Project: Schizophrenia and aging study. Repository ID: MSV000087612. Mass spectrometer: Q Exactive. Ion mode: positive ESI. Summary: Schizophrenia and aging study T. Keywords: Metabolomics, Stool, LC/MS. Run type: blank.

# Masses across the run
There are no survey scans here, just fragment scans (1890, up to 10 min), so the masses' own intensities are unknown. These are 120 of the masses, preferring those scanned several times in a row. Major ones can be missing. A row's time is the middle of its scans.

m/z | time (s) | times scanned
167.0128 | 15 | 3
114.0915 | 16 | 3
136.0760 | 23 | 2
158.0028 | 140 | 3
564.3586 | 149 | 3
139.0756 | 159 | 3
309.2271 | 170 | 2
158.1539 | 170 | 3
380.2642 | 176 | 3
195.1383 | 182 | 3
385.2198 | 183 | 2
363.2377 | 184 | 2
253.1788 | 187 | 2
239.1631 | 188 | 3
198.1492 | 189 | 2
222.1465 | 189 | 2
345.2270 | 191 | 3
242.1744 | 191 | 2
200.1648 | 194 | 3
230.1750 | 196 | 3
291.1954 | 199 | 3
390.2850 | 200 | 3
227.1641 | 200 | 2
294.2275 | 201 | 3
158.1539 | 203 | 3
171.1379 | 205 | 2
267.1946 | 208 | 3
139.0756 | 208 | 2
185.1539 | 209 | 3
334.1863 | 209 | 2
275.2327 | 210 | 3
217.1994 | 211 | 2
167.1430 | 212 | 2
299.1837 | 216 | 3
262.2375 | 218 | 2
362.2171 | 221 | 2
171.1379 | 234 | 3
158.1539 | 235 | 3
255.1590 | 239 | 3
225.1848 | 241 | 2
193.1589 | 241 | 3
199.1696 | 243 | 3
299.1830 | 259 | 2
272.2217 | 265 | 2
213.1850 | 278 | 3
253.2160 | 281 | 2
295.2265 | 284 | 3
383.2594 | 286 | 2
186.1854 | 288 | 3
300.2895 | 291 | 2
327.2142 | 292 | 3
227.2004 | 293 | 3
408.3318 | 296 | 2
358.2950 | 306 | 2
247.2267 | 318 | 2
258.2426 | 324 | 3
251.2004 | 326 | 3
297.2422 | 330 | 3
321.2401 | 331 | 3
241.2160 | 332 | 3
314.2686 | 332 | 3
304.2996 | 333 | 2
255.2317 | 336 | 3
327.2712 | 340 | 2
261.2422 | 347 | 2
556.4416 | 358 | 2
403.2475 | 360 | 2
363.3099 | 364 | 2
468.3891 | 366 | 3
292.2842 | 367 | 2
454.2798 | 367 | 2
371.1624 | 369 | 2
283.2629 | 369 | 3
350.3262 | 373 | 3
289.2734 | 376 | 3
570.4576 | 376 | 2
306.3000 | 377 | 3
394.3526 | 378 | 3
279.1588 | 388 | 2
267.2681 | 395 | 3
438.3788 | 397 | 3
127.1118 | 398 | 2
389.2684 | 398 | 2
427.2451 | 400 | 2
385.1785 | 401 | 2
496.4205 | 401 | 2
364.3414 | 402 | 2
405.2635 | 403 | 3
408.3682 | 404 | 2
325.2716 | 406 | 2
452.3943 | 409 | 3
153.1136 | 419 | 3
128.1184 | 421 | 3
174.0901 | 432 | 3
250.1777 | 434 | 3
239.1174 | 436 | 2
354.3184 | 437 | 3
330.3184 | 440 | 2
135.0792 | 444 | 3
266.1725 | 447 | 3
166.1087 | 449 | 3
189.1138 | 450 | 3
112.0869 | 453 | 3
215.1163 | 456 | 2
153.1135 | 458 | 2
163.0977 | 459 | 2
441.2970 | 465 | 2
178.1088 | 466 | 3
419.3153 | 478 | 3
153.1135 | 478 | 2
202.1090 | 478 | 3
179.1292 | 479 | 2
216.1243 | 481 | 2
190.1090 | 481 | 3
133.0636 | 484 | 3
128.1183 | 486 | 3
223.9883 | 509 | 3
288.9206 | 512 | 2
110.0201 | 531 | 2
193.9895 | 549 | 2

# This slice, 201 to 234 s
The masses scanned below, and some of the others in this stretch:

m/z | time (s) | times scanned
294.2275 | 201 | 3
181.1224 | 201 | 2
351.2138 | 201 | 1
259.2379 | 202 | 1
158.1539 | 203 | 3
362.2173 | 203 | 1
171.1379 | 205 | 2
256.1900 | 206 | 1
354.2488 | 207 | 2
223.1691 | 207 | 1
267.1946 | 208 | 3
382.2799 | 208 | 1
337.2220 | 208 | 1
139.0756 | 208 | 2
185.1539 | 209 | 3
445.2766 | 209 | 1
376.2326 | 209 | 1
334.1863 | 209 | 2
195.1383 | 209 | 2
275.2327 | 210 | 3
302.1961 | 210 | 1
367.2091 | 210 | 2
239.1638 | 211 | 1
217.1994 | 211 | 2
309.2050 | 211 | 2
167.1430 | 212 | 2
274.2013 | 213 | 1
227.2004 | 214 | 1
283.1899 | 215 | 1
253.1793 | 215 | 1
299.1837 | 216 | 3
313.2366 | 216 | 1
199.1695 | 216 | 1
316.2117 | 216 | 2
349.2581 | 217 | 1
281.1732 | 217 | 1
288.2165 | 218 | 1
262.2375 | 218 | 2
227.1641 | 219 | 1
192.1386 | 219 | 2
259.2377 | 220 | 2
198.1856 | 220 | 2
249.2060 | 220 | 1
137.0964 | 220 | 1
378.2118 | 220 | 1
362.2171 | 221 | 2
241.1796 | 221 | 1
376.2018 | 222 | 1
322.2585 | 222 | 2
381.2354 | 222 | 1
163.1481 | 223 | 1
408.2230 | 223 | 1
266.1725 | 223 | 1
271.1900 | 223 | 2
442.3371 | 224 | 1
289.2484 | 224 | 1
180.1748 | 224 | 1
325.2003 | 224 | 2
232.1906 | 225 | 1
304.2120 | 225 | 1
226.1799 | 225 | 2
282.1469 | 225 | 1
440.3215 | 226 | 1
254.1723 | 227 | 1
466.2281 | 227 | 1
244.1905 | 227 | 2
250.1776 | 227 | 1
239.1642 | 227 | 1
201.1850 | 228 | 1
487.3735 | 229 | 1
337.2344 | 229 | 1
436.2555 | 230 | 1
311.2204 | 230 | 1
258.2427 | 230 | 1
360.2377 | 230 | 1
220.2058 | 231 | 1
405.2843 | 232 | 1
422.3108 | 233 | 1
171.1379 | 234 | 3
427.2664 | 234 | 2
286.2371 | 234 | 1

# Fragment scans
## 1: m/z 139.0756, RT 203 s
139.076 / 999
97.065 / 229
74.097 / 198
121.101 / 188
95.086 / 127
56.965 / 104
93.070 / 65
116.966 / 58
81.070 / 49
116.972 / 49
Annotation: Ion formula probably C8H11O2+.

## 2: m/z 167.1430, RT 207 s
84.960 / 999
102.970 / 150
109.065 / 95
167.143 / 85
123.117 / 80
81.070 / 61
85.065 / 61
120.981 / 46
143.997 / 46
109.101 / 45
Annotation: Composition C11H19O+; not identified further. Some main peaks are unassigned, so the spectrum may be mixed.

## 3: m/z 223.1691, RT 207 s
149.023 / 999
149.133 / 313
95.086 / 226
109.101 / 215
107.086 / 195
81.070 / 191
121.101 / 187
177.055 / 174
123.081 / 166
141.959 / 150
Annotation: Composition C14H23O2+; not identified further.
Peak assignments: 149.133 C11H17+ (loss of C3H6O2) | 109.101 C8H13+ | 107.086 C8H11+ | 95.086 C7H11+ | 81.070 C6H9+

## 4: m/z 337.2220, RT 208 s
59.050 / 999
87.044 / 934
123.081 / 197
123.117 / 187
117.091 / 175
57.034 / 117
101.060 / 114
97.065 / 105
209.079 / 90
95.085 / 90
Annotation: Ion formula probably C16H33O7+. Another ion of the same compound would help confirm this.
Peak assignments: 117.091 C6H13O2+ | 101.060 C5H9O2+ | 97.065 C6H9O+ | 95.085 C7H11+ | 87.044 C4H7O2+ | 59.050 C3H7O+ | 57.034 C3H5O+

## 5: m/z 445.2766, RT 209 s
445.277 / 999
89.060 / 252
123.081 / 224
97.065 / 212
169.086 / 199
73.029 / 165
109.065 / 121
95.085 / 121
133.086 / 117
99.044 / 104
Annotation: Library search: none. Formula: undetermined. Low-mass fragments fit 133.086 C6H13O3+, 109.065 C7H9O+, 99.044 C5H7O2+, 97.065 C6H9O+, 95.085 C7H11+, 89.060 C4H9O2+, 73.029 C3H5O2+.

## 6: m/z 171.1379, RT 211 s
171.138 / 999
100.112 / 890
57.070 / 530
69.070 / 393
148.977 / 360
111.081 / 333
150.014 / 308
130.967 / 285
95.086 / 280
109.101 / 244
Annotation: C10H19O2+; most likely C10H18O2 as [M+H]+. No structure assigned.
Peak assignments: 171.138 precursor | 111.081 C7H11O+ (loss of C3H8O) | 109.101 C8H13+ (loss of C2H6O2) | 95.086 C7H11+ (loss of C3H8O2) | 69.070 C5H9+ | 57.070 C4H9+

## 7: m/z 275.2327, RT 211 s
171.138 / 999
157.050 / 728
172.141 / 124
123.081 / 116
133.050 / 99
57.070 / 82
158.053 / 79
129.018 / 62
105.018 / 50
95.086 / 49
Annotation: Ion formula probably C14H31N2O3+.
Peak assignments: 171.138 C10H19O2+ | 95.086 C7H11+ | 57.070 C4H9+

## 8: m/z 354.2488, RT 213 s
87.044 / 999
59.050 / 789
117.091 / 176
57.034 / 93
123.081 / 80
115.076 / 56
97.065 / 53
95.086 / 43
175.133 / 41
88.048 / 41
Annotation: Ion formula probably C16H36NO7+.
Peak assignments: 175.133 C9H19O3+ | 117.091 C6H13O2+ | 115.076 C6H11O2+ | 97.065 C6H9O+ | 95.086 C7H11+ | 87.044 C4H7O2+ | 59.050 C3H7O+ | 57.034 C3H5O+

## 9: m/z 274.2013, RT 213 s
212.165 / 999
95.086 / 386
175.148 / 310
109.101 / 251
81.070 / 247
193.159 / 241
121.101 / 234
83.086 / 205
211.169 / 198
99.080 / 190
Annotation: Composition C14H28NO4+; not identified further.
Peak assignments: 212.165 C12H22NO2+ (loss of C2H6O2) | 211.169 C13H23O2+ (loss of CH5NO2) | 193.159 C13H21O+ | 175.148 C13H19+ | 109.101 C8H13+ | 99.080 C6H11O+ | 95.086 C7H11+ | 83.086 C6H11+ | 81.070 C6H9+

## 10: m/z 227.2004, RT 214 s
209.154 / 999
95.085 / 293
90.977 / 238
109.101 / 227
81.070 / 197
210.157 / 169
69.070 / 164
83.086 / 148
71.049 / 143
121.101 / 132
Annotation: C14H27O2+; most likely C14H26O2 as [M+H]+. No structure assigned.
Peak assignments: 109.101 C8H13+ | 95.085 C7H11+ | 83.086 C6H11+ | 81.070 C6H9+ | 71.049 C4H7O+ | 69.070 C5H9+

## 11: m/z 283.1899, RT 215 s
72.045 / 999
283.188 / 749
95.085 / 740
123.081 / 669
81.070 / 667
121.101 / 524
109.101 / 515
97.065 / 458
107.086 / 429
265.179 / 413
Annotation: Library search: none. Formula: undetermined. Precursor loses H2O to 265.179. Low-mass fragments fit 109.101 C8H13+, 107.086 C8H11+, 97.065 C6H9O+, 95.085 C7H11+, 81.070 C6H9+, 72.045 C3H6NO+.

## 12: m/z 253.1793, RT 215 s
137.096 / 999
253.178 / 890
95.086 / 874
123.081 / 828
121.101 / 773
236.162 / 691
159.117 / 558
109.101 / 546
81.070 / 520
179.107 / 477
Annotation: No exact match. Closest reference: 2-Methyl-6-methylidene-9-propan-2-yl-11-oxatricyclo[6.2.1.01,5]undecan-8-ol, C=C1CC2(O)OC3(CC2C(C)C)C(C)CCC13 ([M+H-H2O]+ 219.1743), shifted by +34.0055 (+H2O2). Ion formula C15H25O3+. Treat the relationship as a lead only.
Peak assignments: 253.178 precursor | 179.107 C11H15O2+ (loss of C4H10O) | 159.117 C12H15+ | 137.096 C9H13O+ | 109.101 C8H13+ | 95.086 C7H11+ | 81.070 C6H9+

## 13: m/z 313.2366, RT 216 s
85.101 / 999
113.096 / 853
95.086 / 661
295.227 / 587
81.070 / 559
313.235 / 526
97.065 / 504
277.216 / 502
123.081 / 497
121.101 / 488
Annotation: Level 3: related to the [M+H-H2O]+ ion of 8-hydroxy-8-(3-octyloxiran-2-yl)octanoic acid, CCCCCCCCC1OC1C(O)CCCCCCC(=O)O, with +O (+15.9949 Da). That gives C18H33O4+. The formula is firmer than the structure.
Peak assignments: 313.235 precursor | 295.227 C18H31O3+ (loss of H2O) | 277.216 C18H29O2+ (loss of 2 H2O) | 113.096 C7H13O+ | 97.065 C6H9O+ | 95.086 C7H11+ | 85.101 C6H13+ | 81.070 C6H9+

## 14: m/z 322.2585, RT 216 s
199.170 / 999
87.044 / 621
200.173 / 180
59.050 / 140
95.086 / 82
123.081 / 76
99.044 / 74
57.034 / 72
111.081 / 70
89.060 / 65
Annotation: Composition C16H36NO5+; not identified further. Some main peaks are unassigned, so the spectrum may be mixed.

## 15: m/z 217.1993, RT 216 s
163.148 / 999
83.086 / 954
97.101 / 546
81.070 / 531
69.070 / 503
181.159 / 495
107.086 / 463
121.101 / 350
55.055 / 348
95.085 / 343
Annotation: Composition C12H26NO2+; not identified further. The selected precursor is its M+1 isotope peak.

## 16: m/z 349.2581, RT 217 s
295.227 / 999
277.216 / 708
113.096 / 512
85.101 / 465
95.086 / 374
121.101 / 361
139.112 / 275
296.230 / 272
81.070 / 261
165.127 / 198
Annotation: C18H37O6+; most likely C18H36O6 as [M+H]+. No structure assigned.
Structure candidates for C18H36O6 [M+H]+, most likely first: 9,10,12,13-Tetrahydroxyoctadecanoic acid, CCCCCC(O)C(O)CC(O)C(O)CCCCCCCC(=O)O, p=0.34 | Tetrasclerol E, CCCC(O)C(O)CCC(O)C(O)CCCCCCCCC(=O)O, p=0.06 | none of these, p=0.60
Peak assignments: 295.227 C18H31O3+ (loss of 3 H2O) | 277.216 C18H29O2+ | 165.127 C11H17O+ | 139.112 C9H15O+ | 113.096 C7H13O+ | 95.086 C7H11+ | 85.101 C6H13+ | 81.070 C6H9+

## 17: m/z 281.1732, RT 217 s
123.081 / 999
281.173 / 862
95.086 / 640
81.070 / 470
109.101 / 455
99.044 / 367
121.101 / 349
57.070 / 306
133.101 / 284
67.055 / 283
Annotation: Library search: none. Formula candidates: C10H26N4O3P+ 0.73. If right, neutral C10H25N4O3P, [M+H]+. Under C10H26N4O3P+: fragments: 109.101 C8H13+, 95.086 C7H11+, 81.070 C6H9+, 67.055 C5H7+, 57.070 C4H9+.

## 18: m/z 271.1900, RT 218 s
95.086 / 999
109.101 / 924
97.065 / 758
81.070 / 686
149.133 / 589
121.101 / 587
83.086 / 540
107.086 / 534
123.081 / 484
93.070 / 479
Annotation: Composition C15H27O4+; not identified further.
Peak assignments: 149.133 C11H17+ | 109.101 C8H13+ | 107.086 C8H11+ | 97.065 C6H9O+ | 95.086 C7H11+ | 93.070 C7H9+ | 83.086 C6H11+ | 81.070 C6H9+

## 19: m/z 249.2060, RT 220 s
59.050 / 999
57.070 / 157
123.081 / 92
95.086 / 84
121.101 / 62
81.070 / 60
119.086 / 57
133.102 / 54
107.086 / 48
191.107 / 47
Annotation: C13H29O4+; most likely C13H28O4 as [M+H]+. No structure assigned.
Peak assignments: 133.102 C10H13+ | 119.086 C9H11+ | 107.086 C8H11+ | 95.086 C7H11+ | 81.070 C6H9+ | 59.050 C3H7O+ | 57.070 C4H9+

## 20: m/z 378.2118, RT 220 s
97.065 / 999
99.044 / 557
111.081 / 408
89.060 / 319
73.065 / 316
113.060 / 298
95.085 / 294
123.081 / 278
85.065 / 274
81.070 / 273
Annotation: Composition C17H32NO8+; not identified further.
Structure candidates for C17H28O8 [M+NH4]+, most likely first: C(OCC(COCC1CO1)(COCC1CO1)COCC1CO1)C1CO1, p=0.25 | none of these, p=0.75
Peak assignments: 113.060 C6H9O2+ | 111.081 C7H11O+ | 99.044 C5H7O2+ | 97.065 C6H9O+ | 95.085 C7H11+ | 89.060 C4H9O2+ | 85.065 C5H9O+ | 81.070 C6H9+ | 73.065 C4H9O+

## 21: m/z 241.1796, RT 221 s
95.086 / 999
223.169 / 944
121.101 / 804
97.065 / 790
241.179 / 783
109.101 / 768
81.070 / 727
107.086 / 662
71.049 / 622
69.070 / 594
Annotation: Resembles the [M+H-H2O]+ spectrum of 8-hydroxy-8-(3-octyloxiran-2-yl)octanoic acid (CCCCCCCCC1OC1C(O)CCCCCCC(=O)O, m/z 297.2424); the precursor differs by -C4H8. Ion formula C14H25O3+. The scaffold is a hypothesis.
Peak assignments: 241.179 precursor | 223.169 C14H23O2+ (loss of H2O) | 109.101 C8H13+ | 107.086 C8H11+ | 97.065 C6H9O+ | 95.086 C7H11+ | 81.070 C6H9+ | 69.070 C5H9+

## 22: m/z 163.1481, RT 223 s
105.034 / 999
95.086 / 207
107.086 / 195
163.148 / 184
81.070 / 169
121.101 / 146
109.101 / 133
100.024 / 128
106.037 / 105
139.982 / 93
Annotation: Composition C12H19+; not identified further. May be an in-source fragment.

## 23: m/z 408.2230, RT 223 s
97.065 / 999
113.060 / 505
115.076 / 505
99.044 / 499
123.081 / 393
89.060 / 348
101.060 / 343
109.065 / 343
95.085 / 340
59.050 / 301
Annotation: Composition C18H34NO9+; not identified further.
Peak assignments: 115.076 C6H11O2+ | 113.060 C6H9O2+ | 109.065 C7H9O+ | 101.060 C5H9O2+ | 99.044 C5H7O2+ | 97.065 C6H9O+ | 95.085 C7H11+ | 89.060 C4H9O2+ | 59.050 C3H7O+

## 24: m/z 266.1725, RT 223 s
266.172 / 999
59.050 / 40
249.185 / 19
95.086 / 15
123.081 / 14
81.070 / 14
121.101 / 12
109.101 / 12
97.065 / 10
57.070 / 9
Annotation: Composition C13H25NNaO3+; not identified further. Another ion of the same compound would help confirm this.
Peak assignments: 266.172 precursor | 109.101 C8H13+ | 97.065 C6H9O+ | 95.086 C7H11+ | 81.070 C6H9+ | 59.050 C3H7O+ | 57.070 C4H9+

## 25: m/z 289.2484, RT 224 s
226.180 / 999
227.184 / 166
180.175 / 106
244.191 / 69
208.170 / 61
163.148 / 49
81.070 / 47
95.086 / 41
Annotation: Ion formula probably C15H33N2O3+.
Peak assignments: 244.191 C13H26NO3+ (loss of C2H7N) | 226.180 C13H24NO2+ | 208.170 C13H22NO+ | 180.175 C12H22N+ | 163.148 C12H19+ | 95.086 C7H11+ | 81.070 C6H9+

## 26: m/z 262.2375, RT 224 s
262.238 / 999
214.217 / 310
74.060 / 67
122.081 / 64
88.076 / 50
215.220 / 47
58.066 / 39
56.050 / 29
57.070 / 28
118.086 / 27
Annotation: Composition C14H32NO3+; not identified further.
Peak assignments: 262.238 precursor | 214.217 C13H28NO+ (loss of CH4O2) | 122.081 C4H12NO3+ | 118.086 C5H12NO2+ | 88.076 C4H10NO+ | 74.060 C3H8NO+ | 58.066 C3H8N+ | 57.070 C4H9+ | 56.050 C3H6N+

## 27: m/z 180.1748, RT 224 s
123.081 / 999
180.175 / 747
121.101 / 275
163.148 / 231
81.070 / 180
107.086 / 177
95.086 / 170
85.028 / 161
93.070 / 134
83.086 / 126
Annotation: Composition C12H22N+; not identified further.
Peak assignments: 180.175 precursor | 163.148 C12H19+ (loss of NH3) | 107.086 C8H11+ (loss of C4H11N) | 95.086 C7H11+ (loss of C5H11N) | 93.070 C7H9+ (loss of C5H13N) | 83.086 C6H11+ (loss of C6H11N) | 81.070 C6H9+ (loss of C6H13N)

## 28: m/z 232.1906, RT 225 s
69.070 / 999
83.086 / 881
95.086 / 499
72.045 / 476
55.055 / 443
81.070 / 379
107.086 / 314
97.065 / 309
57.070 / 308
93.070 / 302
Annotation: Composition C12H26NO3+; not identified further.
Peak assignments: 107.086 C8H11+ | 97.065 C6H9O+ | 95.086 C7H11+ | 93.070 C7H9+ | 83.086 C6H11+ | 81.070 C6H9+ | 72.045 C3H6NO+ | 69.070 C5H9+ | 57.070 C4H9+ | 55.055 C4H7+

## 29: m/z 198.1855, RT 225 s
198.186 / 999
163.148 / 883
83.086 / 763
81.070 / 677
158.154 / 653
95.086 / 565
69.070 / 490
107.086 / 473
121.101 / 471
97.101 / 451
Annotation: Level 3: related to the [M+H-H2O]+ ion of 12-Hydroxy lauric acid, O=C(O)CCCCCCCCCCCO, with +HN -O (-0.9840 Da). That gives C12H24NO+. Likely change: O replaced by NH (such as acid to amide). The scaffold is a hypothesis.
Peak assignments: 198.186 precursor | 163.148 C12H19+ (loss of H2O + NH3) | 107.086 C8H11+ | 97.101 C7H13+ | 95.086 C7H11+ | 83.086 C6H11+ | 81.070 C6H9+ | 69.070 C5H9+

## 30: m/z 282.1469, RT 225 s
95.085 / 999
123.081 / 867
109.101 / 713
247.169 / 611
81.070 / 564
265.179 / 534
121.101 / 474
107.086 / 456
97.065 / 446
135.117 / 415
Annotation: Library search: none. Formula: undetermined. Low-mass fragments fit 135.117 C10H15+, 109.101 C8H13+, 107.086 C8H11+, 97.065 C6H9O+, 95.085 C7H11+, 81.070 C6H9+.

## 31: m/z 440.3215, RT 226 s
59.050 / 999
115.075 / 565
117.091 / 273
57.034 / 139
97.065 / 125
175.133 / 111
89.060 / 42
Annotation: C21H46NO8+; most likely C21H42O8 as [M+NH4]+. No structure assigned.
Structure candidates for C21H42O8 [M+NH4]+, most likely first: CC(O)COC(C)COC(C)COC(C)COC(C)COC(C)COCC1CO1 (in silico), p=0.10 | CC(=O)COC(C)COC(C)COC(C)COC(C)COC(C)COC(C)CO (in silico), p=0.03 | none of these, p=0.87
Peak assignments: 175.133 C9H19O3+ | 117.091 C6H13O2+ | 115.075 C6H11O2+ | 97.065 C6H9O+ | 89.060 C4H9O2+ | 59.050 C3H7O+ | 57.034 C3H5O+

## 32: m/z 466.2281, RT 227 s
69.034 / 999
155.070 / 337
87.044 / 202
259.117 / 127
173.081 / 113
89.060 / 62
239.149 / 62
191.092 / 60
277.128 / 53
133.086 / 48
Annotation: [M+NH4]+ of C20H32O11; best candidate, uncertain: CC(O)CC(=O)OC(C)CC(=O)OC(C)CC(=O)OC(C)CC(=O)OC(C)CC(=O)O.
Structure candidates for C20H32O11 [M+NH4]+, most likely first: CC(O)CC(=O)OC(C)CC(=O)OC(C)CC(=O)OC(C)CC(=O)OC(C)CC(=O)O, p=0.66 | none of these, p=0.34
Peak assignments: 277.128 C12H21O7+ | 259.117 C12H19O6+ | 239.149 C10H23O6+ | 191.092 C8H15O5+ | 173.081 C8H13O4+ | 155.070 C8H11O3+ | 133.086 C6H13O3+ | 89.060 C4H9O2+ | 87.044 C4H7O2+ | 69.034 C4H5O+

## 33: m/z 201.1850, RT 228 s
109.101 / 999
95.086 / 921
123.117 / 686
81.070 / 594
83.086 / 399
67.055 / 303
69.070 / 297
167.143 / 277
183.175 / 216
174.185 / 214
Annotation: Composition C12H25O2+; not identified further.
Peak assignments: 183.175 C12H23O+ (loss of H2O) | 167.143 C11H19O+ | 109.101 C8H13+ | 95.086 C7H11+ | 83.086 C6H11+ | 81.070 C6H9+ | 69.070 C5H9+ | 67.055 C5H7+

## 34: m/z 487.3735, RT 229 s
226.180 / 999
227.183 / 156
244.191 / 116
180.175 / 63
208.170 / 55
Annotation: Composition C26H51N2O6+; not identified further.
Peak assignments: 244.191 C13H26NO3+ | 226.180 C13H24NO2+ | 208.170 C13H22NO+ | 180.175 C12H22N+

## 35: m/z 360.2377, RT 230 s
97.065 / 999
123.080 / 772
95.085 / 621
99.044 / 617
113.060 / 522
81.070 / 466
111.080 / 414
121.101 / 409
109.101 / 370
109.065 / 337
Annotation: Composition C18H34NO6+; not identified further.
Peak assignments: 113.060 C6H9O2+ | 111.080 C7H11O+ | 109.101 C8H13+ | 109.065 C7H9O+ | 99.044 C5H7O2+ | 97.065 C6H9O+ | 95.085 C7H11+ | 81.070 C6H9+

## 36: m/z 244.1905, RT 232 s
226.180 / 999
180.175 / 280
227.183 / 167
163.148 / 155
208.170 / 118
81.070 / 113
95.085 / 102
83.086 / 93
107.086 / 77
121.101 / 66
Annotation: C13H26NO3+; most likely C13H25NO3 as [M+H]+. No structure assigned. Class: Fatty Acyls.
Structure candidates for C13H25NO3 [M+H]+, most likely first: 13-amino-13-oxotridecanoic acid, NC(=O)CCCCCCCCCCCC(=O)O (in silico), p=0.21 | none of these, p=0.79
Peak assignments: 226.180 C13H24NO2+ (loss of H2O) | 208.170 C13H22NO+ (loss of 2 H2O) | 180.175 C12H22N+ (loss of CH2O2 + H2O) | 163.148 C12H19+ | 107.086 C8H11+ | 95.085 C7H11+ | 83.086 C6H11+ | 81.070 C6H9+

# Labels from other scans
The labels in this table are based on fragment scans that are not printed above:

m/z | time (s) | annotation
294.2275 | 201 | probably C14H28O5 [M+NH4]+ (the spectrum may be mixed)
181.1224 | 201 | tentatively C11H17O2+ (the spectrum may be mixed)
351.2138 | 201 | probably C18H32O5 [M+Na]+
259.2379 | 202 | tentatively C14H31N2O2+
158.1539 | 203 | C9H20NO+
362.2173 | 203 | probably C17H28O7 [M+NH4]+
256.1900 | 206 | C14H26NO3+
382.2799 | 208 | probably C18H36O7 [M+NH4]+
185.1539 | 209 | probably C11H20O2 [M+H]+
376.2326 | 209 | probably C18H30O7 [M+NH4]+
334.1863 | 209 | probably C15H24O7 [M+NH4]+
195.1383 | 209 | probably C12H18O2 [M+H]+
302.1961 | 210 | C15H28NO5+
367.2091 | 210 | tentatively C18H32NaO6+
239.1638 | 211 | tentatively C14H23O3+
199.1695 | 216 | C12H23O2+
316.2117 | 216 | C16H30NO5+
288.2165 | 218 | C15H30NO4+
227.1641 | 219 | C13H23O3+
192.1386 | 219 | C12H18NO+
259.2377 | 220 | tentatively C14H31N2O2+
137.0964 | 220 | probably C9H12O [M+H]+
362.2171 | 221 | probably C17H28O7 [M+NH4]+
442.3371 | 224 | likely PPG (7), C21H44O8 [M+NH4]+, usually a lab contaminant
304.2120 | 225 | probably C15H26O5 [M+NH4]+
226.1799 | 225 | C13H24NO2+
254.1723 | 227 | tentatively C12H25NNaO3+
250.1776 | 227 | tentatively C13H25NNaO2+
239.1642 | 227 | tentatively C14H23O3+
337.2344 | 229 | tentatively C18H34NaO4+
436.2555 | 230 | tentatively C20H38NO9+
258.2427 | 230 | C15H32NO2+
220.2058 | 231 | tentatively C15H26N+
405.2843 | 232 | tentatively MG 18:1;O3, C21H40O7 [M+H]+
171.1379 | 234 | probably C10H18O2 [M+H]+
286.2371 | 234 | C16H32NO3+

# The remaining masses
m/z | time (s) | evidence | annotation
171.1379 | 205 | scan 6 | probably C10H18O2 [M+H]+
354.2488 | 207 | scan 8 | tentatively C16H36NO7+
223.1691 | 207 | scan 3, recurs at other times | C14H23O2+ (perhaps background, or a peak's tail)
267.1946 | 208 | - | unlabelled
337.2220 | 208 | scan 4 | tentatively C16H33O7+
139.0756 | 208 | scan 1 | tentatively C8H11O2+
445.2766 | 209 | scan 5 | unlabelled
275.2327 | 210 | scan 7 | tentatively C14H31N2O3+
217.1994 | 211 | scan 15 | perhaps an isotope peak of C12H26NO2+
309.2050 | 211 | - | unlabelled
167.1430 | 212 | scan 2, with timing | probably [M+H-H2O]+ of the molecule that gives 185.1539 (C11H20O2)
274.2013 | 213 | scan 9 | C14H28NO4+
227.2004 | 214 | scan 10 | probably C14H26O2 [M+H]+
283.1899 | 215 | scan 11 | unlabelled
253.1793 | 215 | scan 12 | C15H25O3+
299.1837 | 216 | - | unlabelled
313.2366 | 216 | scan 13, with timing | probably [M+H-2H2O]+ of the molecule that gives 349.2581 (C18H36O6)
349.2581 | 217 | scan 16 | probably C18H36O6 [M+H]+
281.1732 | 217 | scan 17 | unlabelled
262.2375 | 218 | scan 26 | C14H32NO3+
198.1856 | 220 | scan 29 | C12H24NO+
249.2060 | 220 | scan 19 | probably C13H28O4 [M+H]+
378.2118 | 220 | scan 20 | C17H32NO8+
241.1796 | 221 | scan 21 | C14H25O3+
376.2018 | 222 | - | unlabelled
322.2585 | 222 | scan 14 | probably C16H36NO5+ (the spectrum may be mixed)
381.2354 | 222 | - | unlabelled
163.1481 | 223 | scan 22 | probably C12H19+
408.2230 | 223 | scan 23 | C18H34NO9+
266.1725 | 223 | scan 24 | probably C13H25NNaO3+
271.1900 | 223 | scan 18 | C15H27O4+
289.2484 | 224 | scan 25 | tentatively C15H33N2O3+
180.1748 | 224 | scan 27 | C12H22N+
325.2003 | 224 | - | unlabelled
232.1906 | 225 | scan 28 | C12H26NO3+
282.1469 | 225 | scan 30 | unlabelled
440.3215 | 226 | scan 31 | probably C21H42O8 [M+NH4]+
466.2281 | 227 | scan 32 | tentatively CC(O)CC(=O)OC(C)CC(=O)OC(C)CC(=O)OC(C)CC(=O)OC(C)CC(=O)O, C20H32O11 [M+NH4]+
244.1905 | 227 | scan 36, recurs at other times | probably C13H25NO3 [M+H]+ (perhaps background, or a peak's tail)
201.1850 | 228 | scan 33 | C12H25O2+
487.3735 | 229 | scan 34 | C26H51N2O6+
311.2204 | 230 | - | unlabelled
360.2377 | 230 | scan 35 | C18H34NO6+
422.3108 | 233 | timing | probably [M+NH4]+ of the molecule that gives 405.2843 (tentatively MG 18:1;O3)
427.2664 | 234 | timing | probably [M+Na]+ of the molecule that gives 405.2843 (tentatively MG 18:1;O3)

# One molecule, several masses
- At 209 s, 2 masses probably come from one molecule, C11H20O2: 185.1539 [M+H]+ and 167.1430 [M+H-H2O]+.
- At 217 s, 2 masses probably come from one molecule, C18H36O6: 349.2581 [M+H]+ and 313.2366 [M+H-2H2O]+.
- At 232 s, 3 masses probably come from one molecule, tentatively MG 18:1;O3 (C21H40O7): 405.2843 [M+H]+, 427.2664 [M+Na]+ and 422.3108 [M+NH4]+.